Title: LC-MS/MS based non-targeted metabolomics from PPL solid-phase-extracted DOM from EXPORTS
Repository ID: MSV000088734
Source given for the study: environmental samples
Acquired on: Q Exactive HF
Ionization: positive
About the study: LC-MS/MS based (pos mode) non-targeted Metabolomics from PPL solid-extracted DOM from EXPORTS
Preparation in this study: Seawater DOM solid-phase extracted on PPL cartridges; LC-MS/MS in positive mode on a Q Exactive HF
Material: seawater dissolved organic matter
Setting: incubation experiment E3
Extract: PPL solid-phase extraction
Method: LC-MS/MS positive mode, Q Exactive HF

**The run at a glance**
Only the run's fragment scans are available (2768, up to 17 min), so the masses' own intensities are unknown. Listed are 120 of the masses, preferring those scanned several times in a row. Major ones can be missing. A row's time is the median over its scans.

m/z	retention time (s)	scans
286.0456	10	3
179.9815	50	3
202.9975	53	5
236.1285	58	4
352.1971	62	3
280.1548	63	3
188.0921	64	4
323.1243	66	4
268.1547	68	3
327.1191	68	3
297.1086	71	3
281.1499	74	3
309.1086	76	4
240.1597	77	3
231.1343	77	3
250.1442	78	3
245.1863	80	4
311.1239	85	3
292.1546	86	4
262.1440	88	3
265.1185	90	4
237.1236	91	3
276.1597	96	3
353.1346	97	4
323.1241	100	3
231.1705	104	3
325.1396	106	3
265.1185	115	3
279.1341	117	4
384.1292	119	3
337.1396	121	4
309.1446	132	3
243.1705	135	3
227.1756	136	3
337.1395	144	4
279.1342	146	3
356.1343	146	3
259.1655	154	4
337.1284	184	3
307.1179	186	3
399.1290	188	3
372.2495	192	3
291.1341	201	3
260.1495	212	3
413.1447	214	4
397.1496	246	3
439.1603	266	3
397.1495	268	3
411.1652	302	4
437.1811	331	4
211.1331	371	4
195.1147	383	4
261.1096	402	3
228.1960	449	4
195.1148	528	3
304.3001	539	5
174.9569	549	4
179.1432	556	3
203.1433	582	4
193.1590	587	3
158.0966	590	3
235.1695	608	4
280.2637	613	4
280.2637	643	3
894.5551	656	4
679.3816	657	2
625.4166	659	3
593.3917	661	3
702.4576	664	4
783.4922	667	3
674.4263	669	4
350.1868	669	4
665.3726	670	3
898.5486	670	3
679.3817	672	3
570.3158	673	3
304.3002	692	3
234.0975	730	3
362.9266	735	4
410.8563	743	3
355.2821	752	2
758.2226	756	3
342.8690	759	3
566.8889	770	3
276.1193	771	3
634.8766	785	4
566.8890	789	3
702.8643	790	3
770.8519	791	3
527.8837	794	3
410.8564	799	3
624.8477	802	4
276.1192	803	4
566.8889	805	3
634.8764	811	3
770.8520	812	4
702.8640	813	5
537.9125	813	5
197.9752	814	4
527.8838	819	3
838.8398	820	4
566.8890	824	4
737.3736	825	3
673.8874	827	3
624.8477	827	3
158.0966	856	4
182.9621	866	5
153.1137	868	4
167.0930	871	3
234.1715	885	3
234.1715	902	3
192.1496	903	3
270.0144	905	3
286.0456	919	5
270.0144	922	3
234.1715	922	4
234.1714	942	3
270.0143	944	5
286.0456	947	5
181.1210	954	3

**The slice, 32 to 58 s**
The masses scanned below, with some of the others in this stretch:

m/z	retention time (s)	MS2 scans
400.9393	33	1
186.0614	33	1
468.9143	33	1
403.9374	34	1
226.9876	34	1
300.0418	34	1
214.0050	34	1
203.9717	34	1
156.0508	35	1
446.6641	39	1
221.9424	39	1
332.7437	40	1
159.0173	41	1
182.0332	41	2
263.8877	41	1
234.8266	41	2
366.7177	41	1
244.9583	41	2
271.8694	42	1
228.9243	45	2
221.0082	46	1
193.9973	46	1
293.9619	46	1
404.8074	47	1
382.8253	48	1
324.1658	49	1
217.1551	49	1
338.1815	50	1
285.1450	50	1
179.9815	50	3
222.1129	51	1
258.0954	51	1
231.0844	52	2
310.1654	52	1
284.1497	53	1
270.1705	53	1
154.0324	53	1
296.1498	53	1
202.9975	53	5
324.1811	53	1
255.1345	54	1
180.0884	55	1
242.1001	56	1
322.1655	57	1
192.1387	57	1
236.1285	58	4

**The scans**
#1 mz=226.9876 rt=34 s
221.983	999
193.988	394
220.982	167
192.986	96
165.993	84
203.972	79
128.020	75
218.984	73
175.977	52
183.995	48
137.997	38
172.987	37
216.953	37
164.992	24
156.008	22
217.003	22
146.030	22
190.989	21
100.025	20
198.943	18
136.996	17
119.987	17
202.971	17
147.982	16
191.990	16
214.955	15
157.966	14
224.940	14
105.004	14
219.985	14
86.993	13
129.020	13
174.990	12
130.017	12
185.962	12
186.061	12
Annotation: Reads as inorganic or metal-containing ion.

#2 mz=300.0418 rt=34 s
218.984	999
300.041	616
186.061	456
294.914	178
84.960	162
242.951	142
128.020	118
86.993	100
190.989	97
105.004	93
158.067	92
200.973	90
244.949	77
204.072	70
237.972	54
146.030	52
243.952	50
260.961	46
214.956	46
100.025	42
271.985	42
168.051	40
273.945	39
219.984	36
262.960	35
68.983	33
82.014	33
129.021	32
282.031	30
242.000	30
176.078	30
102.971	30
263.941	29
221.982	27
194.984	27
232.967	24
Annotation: Reads as inorganic or metal-containing ion. This scan alone may not settle the call.

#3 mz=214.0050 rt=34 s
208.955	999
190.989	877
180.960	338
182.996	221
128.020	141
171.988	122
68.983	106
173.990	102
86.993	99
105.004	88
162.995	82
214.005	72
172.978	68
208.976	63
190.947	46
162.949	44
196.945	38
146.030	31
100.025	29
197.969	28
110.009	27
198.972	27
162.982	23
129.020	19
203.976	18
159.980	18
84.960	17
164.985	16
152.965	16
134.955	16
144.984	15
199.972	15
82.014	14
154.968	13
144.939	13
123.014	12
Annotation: Reads as inorganic or metal-containing ion. This scan alone may not settle the call.

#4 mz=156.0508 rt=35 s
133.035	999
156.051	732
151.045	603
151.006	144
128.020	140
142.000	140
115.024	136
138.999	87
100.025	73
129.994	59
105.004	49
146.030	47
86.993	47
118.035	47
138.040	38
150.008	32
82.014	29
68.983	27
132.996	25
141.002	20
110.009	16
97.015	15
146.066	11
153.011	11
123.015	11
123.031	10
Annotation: Reads as magnesium adduct ion (MgC5H10NO3+). This scan alone may not settle the call.

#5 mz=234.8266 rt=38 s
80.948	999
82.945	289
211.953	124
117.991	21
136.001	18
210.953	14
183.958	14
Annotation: Reads as inorganic or metal-containing ion.

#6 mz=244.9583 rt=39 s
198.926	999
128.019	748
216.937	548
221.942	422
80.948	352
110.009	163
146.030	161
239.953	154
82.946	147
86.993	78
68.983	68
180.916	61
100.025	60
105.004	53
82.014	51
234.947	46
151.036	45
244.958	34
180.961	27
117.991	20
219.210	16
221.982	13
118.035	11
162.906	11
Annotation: Reads as inorganic or metal-containing ion.

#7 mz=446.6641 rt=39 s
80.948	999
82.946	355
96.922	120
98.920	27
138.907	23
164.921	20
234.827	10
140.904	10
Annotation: Reads as inorganic or metal-containing ion.

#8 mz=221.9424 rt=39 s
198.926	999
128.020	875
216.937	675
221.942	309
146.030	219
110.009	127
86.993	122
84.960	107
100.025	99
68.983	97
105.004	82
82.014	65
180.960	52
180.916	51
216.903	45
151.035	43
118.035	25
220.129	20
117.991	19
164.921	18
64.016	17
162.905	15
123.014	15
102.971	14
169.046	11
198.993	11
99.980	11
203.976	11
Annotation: Reads as metal adduct ion.

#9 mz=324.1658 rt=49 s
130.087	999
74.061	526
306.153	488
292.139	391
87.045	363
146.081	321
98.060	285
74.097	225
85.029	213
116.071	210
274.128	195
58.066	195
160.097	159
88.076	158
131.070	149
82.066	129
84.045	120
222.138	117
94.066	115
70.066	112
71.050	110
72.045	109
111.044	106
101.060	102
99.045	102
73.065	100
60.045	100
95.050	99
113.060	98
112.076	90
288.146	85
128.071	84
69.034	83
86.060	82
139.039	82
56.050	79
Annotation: Likely formula C13H25NO8 ([M+H]+, ion C13H26NO8+).
Annotated peaks:
292.139 C12H22NO7+ (CH4O lost)
160.097 C7H14NO3+
146.081 C6H12NO3+
139.039 C7H7O3+
131.070 C6H11O3+
130.087 C6H12NO2+
128.071 C6H10NO2+
116.071 C5H10NO2+
113.060 C6H9O2+
112.076 C6H10NO+
111.044 C6H7O2+
101.060 C5H9O2+
99.045 C5H7O2+
98.060 C5H8NO+
95.050 C6H7O+
94.066 C6H8N+
88.076 C4H10NO+
87.045 C4H7O2+
86.060 C4H8NO+
85.029 C4H5O2+
84.045 C4H6NO+
82.066 C5H8N+
74.097 C4H12N+
74.061 C3H8NO+
73.065 C4H9O+
72.045 C3H6NO+
71.050 C4H7O+
70.066 C4H8N+
69.034 C4H5O+
60.045 C2H6NO+
58.066 C3H8N+
56.050 C3H6N+

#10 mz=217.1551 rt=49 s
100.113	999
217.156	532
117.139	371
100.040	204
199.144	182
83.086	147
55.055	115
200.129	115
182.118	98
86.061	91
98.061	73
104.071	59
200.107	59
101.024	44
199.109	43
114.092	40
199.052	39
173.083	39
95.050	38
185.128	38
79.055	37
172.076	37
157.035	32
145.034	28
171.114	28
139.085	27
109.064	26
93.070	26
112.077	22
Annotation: Likely formula C10H20N2O3 ([M+H]+, ion C10H21N2O3+).
Ranked candidates for C10H20N2O3 [M+H]+:
4-(6-aminohexylamino)-4-oxobutanoic acid, NCCCCCCNC(=O)CCC(=O)O (in silico) 17%
none of these 83%
Annotated peaks:
217.156 C10H21N2O3+ precursor
200.129 C10H18NO3+ (NH3 lost)
182.118 C10H16NO2+ (H2O + NH3 lost)
117.139 C6H17N2+
104.071 C4H10NO2+
101.024 C4H5O3+
100.113 C6H14N+
100.040 C4H6NO2+
98.061 C5H8NO+
86.061 C4H8NO+
83.086 C6H11+
55.055 C4H7+

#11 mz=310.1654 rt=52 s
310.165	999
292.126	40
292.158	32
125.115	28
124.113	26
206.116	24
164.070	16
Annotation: Tentative composition C16H24NO5+. This scan alone may not settle the call.

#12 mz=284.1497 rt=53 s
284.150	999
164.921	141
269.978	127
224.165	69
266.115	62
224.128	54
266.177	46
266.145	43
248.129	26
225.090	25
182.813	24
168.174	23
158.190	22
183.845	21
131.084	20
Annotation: Tentative composition C14H22NO5+. This scan alone may not settle the call.

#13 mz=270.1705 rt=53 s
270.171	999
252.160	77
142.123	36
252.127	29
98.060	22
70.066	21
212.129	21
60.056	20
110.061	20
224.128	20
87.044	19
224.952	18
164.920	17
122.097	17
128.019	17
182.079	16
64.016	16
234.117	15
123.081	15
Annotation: Tentative composition C14H24NO4+. Another ion of the same compound would help confirm this.
Annotated peaks:
270.171 C14H24NO4+ precursor
252.160 C14H22NO3+ (H2O lost)
224.128 C12H18NO3+ (C2H6O lost)
212.129 C11H18NO3+ (C3H6O lost)
142.123 C8H16NO+
123.081 C8H11O+
122.097 C8H12N+
110.061 C6H8NO+
98.060 C5H8NO+
87.044 C4H7O2+
70.066 C4H8N+

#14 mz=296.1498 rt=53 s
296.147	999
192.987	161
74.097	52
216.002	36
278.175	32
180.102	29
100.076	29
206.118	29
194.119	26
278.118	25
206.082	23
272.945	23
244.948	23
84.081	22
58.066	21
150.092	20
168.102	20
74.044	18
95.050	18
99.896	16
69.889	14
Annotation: Neutral losses: C6H10O4 to 150.092. By mass alone: 168.102 C9H14NO2+, 150.092 C9H12NO+, 100.076 C5H10NO+, 95.050 C6H7O+, 84.081 C5H10N+, 74.097 C4H12N+.

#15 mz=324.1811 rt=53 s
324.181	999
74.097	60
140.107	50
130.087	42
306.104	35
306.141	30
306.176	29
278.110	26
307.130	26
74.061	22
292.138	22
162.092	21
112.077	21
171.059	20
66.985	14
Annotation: Tentative composition C17H26NO5+. This scan alone may not settle the call.
Annotated peaks:
324.181 C17H26NO5+ precursor
162.092 C10H12NO+
140.107 C8H14NO+
130.087 C6H12NO2+
112.077 C6H10NO+
74.097 C4H12N+
74.061 C3H8NO+

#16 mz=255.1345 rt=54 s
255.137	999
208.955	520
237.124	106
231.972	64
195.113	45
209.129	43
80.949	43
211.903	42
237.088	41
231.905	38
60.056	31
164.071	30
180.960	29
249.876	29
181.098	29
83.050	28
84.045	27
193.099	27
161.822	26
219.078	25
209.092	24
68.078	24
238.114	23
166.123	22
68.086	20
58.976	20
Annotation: Neutral losses: H2O to 237.124. By mass alone: 84.045 C4H6NO+, 83.050 C5H7O+.

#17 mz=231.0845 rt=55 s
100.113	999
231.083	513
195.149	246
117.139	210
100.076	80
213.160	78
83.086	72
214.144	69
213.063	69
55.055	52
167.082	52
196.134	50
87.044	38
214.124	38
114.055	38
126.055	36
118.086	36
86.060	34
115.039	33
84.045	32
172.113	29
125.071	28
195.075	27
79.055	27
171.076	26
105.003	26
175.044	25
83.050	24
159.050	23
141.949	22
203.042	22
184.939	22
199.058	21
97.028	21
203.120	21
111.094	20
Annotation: By mass alone: 167.082 C8H11N2O2+, 100.076 C5H10NO+.

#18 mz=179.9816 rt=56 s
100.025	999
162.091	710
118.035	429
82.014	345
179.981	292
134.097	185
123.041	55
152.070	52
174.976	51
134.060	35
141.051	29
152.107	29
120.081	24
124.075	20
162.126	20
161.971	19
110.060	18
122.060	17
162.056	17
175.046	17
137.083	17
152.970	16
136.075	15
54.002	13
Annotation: Neutral losses: SO3 to 100.025.

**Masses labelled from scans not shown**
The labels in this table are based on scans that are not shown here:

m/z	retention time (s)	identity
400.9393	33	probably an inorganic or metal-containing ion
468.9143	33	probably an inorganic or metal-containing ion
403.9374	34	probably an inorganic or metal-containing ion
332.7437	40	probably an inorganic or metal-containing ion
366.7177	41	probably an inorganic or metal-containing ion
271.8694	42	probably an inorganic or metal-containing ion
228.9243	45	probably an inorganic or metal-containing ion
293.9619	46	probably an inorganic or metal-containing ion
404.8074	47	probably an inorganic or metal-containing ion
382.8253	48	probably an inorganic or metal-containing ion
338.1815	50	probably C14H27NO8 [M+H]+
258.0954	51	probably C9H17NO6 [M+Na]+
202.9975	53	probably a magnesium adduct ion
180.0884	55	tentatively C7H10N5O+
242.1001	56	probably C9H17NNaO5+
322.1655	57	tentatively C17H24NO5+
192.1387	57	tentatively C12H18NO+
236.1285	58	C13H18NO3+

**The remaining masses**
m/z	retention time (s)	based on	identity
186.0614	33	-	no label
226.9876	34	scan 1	probably an inorganic or metal-containing ion
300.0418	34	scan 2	probably an inorganic or metal-containing ion
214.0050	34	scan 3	probably an inorganic or metal-containing ion
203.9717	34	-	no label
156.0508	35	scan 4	probably a magnesium adduct ion
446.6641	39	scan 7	probably an inorganic or metal-containing ion
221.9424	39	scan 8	probably a metal adduct ion
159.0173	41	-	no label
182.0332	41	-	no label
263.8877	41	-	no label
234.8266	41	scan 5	probably an inorganic or metal-containing ion
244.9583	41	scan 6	probably an inorganic or metal-containing ion
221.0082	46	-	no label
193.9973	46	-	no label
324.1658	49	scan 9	probably C13H25NO8 [M+H]+
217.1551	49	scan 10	probably C10H20N2O3 [M+H]+
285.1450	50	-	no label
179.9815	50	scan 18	no label
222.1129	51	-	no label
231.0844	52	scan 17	no label
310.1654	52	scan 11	tentatively C16H24NO5+
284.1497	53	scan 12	tentatively C14H22NO5+
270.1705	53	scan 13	tentatively C14H24NO4+
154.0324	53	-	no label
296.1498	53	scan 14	no label
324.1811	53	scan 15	tentatively C17H26NO5+
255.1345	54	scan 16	no label